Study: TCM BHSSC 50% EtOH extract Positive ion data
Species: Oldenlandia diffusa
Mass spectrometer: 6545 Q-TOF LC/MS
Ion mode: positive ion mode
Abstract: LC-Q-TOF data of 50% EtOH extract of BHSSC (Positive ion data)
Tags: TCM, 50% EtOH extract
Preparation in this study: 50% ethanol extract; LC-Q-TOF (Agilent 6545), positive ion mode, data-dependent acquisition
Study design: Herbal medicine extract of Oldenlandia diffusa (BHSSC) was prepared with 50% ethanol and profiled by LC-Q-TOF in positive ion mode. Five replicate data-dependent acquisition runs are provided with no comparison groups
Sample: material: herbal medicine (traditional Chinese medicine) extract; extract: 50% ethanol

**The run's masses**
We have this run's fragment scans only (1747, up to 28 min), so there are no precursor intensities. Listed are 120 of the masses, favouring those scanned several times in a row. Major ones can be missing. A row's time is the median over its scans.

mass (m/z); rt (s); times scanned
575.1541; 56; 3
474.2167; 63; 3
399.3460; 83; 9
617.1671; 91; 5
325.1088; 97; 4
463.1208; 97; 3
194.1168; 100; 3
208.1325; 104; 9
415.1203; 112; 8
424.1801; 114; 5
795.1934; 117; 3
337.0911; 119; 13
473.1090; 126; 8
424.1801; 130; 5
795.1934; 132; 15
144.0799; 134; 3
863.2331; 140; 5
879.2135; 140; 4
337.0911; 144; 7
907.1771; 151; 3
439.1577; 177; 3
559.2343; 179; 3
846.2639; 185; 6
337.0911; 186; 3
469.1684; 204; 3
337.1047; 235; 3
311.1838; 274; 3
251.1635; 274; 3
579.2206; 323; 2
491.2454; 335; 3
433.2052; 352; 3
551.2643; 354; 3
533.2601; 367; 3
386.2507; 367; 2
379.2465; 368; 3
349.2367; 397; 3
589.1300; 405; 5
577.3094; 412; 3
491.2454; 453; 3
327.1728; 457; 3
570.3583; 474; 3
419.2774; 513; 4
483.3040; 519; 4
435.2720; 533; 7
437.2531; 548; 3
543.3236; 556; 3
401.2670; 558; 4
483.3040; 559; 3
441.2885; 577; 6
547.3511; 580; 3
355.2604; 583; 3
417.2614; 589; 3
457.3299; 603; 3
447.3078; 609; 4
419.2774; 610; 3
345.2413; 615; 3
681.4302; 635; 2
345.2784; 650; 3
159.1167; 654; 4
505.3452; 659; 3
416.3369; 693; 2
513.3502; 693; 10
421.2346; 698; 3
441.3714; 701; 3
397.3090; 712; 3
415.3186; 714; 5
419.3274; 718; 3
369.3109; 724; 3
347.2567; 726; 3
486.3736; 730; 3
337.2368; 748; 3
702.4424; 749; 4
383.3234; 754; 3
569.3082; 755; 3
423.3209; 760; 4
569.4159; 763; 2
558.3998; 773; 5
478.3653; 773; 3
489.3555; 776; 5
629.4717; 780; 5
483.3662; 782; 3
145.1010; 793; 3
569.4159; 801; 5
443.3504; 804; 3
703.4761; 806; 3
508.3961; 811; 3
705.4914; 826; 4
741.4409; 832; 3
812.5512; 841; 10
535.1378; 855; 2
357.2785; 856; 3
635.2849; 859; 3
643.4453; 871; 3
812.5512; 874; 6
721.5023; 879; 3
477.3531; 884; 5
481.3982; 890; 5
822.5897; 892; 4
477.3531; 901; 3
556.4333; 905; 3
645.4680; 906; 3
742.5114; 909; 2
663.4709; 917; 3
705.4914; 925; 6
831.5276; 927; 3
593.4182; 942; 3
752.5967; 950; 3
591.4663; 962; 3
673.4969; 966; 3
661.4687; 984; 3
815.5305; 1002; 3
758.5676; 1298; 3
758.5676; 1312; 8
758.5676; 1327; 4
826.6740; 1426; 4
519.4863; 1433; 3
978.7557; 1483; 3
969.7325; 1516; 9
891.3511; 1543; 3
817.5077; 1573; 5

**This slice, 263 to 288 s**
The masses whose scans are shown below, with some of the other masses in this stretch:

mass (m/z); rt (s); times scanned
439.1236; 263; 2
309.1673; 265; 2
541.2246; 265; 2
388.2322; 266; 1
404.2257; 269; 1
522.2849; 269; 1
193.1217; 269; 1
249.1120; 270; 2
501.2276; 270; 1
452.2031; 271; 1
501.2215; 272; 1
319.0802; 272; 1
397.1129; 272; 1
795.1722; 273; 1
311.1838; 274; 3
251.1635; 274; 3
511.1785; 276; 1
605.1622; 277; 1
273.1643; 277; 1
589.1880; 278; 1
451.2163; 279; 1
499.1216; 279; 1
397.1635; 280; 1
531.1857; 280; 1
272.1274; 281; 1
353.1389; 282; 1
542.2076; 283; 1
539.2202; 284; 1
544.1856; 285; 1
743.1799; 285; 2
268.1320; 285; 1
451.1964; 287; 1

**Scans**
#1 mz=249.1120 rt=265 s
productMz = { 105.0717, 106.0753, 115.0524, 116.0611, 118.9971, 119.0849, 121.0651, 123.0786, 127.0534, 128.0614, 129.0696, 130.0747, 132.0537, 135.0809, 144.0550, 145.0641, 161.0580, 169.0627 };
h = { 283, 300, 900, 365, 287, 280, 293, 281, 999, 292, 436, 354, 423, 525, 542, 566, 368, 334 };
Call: Ion C14H17O4+, likely [M+H]+ of C14H16O4; structure open. (p = 0.92).
Assigned peaks: 115.0524 C9H7+; 119.0849 C9H11+; 121.0651 C8H9O+; 123.0786 C8H11O+; 127.0534 C10H7+; 129.0696 C10H9+; 135.0809 C9H11O+; 145.0641 C10H9O+; 161.0580 C10H9O2+ (loss of C4H8O2); 169.0627 C12H9O+

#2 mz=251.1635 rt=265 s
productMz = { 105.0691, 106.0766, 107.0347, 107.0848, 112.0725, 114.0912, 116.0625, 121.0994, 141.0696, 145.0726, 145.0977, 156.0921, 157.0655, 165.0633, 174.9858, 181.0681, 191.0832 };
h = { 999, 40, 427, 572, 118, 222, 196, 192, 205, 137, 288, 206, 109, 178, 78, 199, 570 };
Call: The ion is C15H23O3+. This scan alone may not settle the call. Some main peaks are unassigned, so the spectrum may be mixed.

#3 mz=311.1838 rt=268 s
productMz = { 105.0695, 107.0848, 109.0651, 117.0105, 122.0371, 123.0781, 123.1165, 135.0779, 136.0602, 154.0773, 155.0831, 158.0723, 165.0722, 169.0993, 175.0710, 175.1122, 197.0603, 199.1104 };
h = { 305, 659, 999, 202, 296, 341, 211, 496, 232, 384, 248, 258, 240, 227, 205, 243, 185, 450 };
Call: Small ions: 123.1165 C9H15+, 105.0695 C8H9+.

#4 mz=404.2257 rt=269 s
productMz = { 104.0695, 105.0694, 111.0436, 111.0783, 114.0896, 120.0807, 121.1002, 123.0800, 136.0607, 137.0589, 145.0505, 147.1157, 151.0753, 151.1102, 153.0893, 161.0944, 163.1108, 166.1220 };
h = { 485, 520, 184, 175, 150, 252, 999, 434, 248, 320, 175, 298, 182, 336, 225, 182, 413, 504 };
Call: Formula candidates: C19H34NO8+ 0.28. Small ions: 120.0807 C8H10N+, 105.0694 C8H9+, 104.0695 C4H10NO2+.

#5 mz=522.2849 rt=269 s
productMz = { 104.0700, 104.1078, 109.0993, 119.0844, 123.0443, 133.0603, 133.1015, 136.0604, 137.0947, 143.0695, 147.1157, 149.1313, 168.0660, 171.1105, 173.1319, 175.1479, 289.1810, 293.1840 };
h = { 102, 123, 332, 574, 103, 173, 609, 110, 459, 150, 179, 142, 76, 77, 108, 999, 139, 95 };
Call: Small ions: 173.1319 C13H17+, 104.1078 C5H14NO+, 104.0700 C4H10NO2+.

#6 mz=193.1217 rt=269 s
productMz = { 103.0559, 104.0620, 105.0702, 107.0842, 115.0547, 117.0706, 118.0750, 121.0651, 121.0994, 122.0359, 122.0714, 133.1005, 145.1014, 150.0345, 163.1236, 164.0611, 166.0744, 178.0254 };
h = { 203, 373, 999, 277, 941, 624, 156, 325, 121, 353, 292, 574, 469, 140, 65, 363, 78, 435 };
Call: The ion is C12H17O2+. (p = 0.95).
Assigned peaks: 105.0702 C8H9+ (loss of C4H8O2); 107.0842 C8H11+ (loss of C4H6O2); 115.0547 C9H7+; 117.0706 C9H9+ (loss of C3H8O2); 121.0651 C8H9O+ (loss of C4H8O); 145.1014 C11H13+ (loss of CH4O2)

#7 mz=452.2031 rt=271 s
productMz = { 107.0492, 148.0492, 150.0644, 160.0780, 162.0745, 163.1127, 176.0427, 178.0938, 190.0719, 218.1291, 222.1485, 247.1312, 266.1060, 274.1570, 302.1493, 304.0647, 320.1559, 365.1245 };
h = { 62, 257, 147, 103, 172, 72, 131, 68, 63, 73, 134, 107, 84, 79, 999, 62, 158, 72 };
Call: Best ion formula, uncertain: C21H30N3O8+. (p = 0.57).
Ranked candidates for C21H29N3O8 [M+H]+: O=C(O)CCCCCCCC(=O)Cc1cnc2ccn(C3OC(CO)C(O)C3O)c(=O)n12: 0.20; none of these: 0.80
Assigned peaks: 107.0492 C7H7O+; 148.0492 C7H6N3O+; 150.0644 C7H8N3O+; 162.0745 C6H12NO4+; 190.0719 C7H12NO5+; 218.1291 C12H16N3O+; 222.1485 C13H20NO2+; 247.1312 C15H19O3+; 274.1570 C20H20N+; 302.1493 C16H20N3O3+

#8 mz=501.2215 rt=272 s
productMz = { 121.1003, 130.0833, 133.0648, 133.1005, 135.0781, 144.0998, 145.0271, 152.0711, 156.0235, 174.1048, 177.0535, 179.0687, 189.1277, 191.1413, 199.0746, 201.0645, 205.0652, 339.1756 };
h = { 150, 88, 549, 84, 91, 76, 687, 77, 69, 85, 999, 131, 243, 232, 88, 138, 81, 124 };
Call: Small ions: 152.0711 C8H10NO2+.

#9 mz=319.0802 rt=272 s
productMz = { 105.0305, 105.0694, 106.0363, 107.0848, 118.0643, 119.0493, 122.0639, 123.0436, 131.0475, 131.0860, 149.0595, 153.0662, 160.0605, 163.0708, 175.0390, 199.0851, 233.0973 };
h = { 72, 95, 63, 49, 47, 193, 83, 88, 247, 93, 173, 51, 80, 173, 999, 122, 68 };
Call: Small ions: 131.0860 C10H11+, 105.0694 C8H9+.

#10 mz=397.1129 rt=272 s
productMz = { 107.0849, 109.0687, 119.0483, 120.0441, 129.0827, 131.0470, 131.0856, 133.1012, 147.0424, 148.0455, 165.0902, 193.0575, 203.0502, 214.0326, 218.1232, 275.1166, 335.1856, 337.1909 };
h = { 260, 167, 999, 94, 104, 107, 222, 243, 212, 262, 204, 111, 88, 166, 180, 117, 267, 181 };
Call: Small ions: 131.0856 C10H11+.

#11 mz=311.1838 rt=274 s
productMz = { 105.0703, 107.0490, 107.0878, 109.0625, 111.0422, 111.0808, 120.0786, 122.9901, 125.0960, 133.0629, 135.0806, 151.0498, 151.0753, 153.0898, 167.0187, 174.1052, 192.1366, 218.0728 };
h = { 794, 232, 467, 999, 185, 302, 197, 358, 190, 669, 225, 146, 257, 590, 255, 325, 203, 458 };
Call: Small ions: 105.0703 C8H9+.

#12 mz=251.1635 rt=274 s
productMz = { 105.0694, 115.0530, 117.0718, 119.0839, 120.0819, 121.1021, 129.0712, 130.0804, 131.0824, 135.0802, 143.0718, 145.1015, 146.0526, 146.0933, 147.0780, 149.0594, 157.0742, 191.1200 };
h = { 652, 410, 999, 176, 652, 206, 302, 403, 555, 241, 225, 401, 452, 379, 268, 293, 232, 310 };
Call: Small ions: 145.1015 C11H13+, 105.0694 C8H9+.

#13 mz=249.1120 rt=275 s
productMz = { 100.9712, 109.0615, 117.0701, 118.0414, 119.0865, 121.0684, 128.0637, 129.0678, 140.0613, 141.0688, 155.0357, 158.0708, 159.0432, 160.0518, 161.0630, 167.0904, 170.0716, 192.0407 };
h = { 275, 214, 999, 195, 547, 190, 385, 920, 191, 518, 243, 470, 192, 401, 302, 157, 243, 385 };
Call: Best ion formula, uncertain: C14H17O4+. (p = 0.85).
Ranked candidates for C14H16O4 [M+H]+: COC1=CC(=O)OC(CCc2ccccc2)C1O: 0.11; none of these: 0.89
Assigned peaks: 117.0701 C9H9+; 119.0865 C9H11+; 141.0688 C11H9+; 159.0432 C10H7O2+ (loss of C4H10O2)

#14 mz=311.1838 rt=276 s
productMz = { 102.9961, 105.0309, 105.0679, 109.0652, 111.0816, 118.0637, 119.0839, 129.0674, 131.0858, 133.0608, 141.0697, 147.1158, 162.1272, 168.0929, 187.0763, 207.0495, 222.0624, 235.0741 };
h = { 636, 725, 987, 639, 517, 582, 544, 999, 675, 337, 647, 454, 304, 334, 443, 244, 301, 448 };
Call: Small ions: 162.1272 C11H16N+, 141.0697 C11H9+, 131.0858 C10H11+.

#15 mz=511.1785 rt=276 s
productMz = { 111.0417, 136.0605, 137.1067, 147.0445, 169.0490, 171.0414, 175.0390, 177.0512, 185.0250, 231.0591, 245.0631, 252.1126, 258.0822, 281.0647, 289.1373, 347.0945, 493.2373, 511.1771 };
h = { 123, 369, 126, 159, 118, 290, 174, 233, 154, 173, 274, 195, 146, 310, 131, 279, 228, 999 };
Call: Best ion formula, uncertain: C22H32NaO12+. Another ion of the same compound would help confirm this. (p = 0.72).
Assigned peaks: 111.0417 C4H8NaO2+; 147.0445 C9H7O2+; 169.0490 C8H9O4+; 171.0414 C9H8NaO2+; 175.0390 C10H7O3+; 177.0512 C8H10NaO3+; 511.1771 C22H32NaO12+ (precursor)

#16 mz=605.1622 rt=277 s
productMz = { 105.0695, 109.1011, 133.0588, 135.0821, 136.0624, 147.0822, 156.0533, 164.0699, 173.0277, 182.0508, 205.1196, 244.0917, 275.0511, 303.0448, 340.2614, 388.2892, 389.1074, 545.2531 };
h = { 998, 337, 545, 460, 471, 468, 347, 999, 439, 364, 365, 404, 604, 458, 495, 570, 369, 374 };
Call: Small ions: 109.1011 C8H13+, 105.0695 C8H9+.

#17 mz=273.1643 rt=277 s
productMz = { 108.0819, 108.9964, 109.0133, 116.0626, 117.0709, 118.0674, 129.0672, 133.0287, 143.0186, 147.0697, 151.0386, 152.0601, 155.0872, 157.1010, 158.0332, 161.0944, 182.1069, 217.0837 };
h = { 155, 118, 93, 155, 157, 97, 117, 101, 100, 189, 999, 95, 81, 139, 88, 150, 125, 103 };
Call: No confident match or formula.

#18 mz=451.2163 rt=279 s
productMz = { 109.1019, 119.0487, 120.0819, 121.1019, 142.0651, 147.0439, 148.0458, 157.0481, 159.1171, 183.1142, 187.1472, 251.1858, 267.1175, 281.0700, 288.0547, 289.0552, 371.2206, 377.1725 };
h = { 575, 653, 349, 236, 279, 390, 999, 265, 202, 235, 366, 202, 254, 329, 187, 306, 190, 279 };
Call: Small ions: 159.1171 C12H15+, 142.0651 C10H8N+, 109.1019 C8H13+.

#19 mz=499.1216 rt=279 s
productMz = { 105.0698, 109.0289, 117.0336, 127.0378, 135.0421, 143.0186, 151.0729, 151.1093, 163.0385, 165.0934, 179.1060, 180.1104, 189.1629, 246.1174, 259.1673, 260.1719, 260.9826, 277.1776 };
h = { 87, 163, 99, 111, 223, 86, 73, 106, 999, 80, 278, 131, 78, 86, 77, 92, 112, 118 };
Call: Small ions: 109.0289 C6H5O2+, 105.0698 C8H9+.

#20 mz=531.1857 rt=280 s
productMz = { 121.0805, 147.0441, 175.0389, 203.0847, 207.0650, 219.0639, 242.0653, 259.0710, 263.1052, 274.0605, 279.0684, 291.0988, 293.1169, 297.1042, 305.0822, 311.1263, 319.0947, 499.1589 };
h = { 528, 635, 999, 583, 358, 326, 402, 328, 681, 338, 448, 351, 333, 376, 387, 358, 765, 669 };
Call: Best ion formula, uncertain: C27H31O11+. (p = 0.57).
Assigned peaks: 147.0441 C9H7O2+; 175.0389 C10H7O3+; 203.0847 C16H11+; 207.0650 C11H11O4+; 219.0639 C12H11O4+; 263.1052 C18H15O2+; 279.0684 C10H15O9+; 291.0988 C19H15O3+; 293.1169 C19H17O3+; 305.0822 C19H13O4+; 311.1263 C19H19O4+; 319.0947 C20H15O4+; 499.1589 C26H27O10+ (loss of CH4O)

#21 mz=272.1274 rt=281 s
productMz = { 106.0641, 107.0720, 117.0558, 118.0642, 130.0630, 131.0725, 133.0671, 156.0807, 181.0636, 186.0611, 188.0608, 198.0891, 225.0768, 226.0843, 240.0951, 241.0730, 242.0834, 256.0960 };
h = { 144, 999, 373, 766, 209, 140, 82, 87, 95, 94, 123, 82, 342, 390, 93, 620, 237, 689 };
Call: Ion C16H18NO3+, likely [M+H]+ of C16H17NO3; structure open. (p = 0.78).
Ranked candidates for C16H17NO3 [M+H]+: Zanthobungeanine, COc1cccc2c3c(c(=O)n(C)c12)C=CC(C)(C)O3: 0.10; Carbazomycin C, COc1ccc2[nH]c3c(C)c(C)c(OC)c(O)c3c2c1: 0.05; none of these: 0.85
Assigned peaks: 106.0641 C7H8N+; 118.0642 C8H8N+; 156.0807 C11H10N+; 181.0636 C13H9O+ (loss of C3H9NO2); 198.0891 C13H12NO+ (loss of C3H6O2); 226.0843 C14H12NO2+ (loss of C2H6O); 256.0960 C15H14NO3+ (loss of CH4)

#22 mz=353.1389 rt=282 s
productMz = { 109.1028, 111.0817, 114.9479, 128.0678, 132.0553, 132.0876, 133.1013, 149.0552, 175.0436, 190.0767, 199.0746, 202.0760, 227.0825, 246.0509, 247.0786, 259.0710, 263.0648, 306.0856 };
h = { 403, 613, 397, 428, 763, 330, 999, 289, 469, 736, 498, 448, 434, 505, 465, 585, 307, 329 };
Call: Best ion formula, uncertain: C21H21O5+.

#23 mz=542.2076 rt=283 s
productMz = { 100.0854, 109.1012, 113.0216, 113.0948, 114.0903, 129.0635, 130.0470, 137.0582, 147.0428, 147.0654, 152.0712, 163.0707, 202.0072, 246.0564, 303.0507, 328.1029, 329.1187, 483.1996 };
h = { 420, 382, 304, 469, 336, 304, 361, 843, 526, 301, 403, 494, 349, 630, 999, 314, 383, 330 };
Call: Small ions: 152.0712 C8H10NO2+, 109.1012 C8H13+, 100.0854 C4H10N3+.

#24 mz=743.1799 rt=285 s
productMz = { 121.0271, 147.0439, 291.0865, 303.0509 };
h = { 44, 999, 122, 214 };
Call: The ion is C35H35O18+. (p = 0.99).
Assigned peaks: 121.0271 C7H5O2+; 147.0439 C9H7O2+; 291.0865 C15H15O6+; 303.0509 C15H11O7+

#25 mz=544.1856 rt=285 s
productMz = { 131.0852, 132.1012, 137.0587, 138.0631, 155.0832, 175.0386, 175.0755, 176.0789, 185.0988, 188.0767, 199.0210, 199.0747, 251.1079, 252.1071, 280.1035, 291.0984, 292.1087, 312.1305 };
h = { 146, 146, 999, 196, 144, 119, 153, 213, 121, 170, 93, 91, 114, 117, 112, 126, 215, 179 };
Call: Small ions: 131.0852 C10H11+.

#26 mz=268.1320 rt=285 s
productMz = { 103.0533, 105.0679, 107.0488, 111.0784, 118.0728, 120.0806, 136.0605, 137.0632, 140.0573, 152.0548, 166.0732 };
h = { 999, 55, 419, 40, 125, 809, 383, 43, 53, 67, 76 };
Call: Best ion formula, uncertain: C17H18NO2+. (p = 0.53).
Ranked candidates for C17H17NO2 [M+H]+: 3-phenyl-2-(1-phenylethenylamino)propanoic acid, C=C(NC(Cc1ccccc1)C(=O)O)c1ccccc1: 0.17; none of these: 0.83
Assigned peaks: 103.0533 C8H7+; 107.0488 C7H7O+; 120.0806 C8H10N+

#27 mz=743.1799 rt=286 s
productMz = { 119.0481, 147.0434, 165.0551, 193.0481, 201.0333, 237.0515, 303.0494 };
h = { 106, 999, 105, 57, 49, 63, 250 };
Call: Ion C35H35O18+, likely [M+H]+ of C35H34O18; structure open. (p = 0.93). Class: Flavonoids.
Assigned peaks: 119.0481 C8H7O+; 147.0434 C9H7O2+; 165.0551 C9H9O3+; 193.0481 C10H9O4+; 303.0494 C15H11O7+

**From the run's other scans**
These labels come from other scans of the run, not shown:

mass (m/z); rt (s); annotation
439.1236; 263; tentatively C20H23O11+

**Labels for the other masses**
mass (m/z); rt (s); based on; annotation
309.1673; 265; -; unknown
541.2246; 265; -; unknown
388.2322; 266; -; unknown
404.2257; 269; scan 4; unknown
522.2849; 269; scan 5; unknown
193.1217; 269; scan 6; C12H17O2+
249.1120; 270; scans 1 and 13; probably C14H16O4 [M+H]+
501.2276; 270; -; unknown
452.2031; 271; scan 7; tentatively C21H30N3O8+
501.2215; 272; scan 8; unknown
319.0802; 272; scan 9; unknown
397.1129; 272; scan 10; unknown
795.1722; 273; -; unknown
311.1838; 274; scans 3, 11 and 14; unknown
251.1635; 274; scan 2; probably C15H23O3+ (the spectrum may be mixed)
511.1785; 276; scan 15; tentatively C22H32NaO12+
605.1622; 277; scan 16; unknown
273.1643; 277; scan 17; unknown
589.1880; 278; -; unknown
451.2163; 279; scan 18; unknown
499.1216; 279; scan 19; unknown
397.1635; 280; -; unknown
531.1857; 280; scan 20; tentatively C27H31O11+
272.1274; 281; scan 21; probably C16H17NO3 [M+H]+
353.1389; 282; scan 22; tentatively C21H21O5+
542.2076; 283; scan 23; unknown
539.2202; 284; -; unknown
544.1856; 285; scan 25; unknown
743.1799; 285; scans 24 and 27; probably C35H34O18 [M+H]+
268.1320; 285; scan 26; tentatively C17H18NO2+
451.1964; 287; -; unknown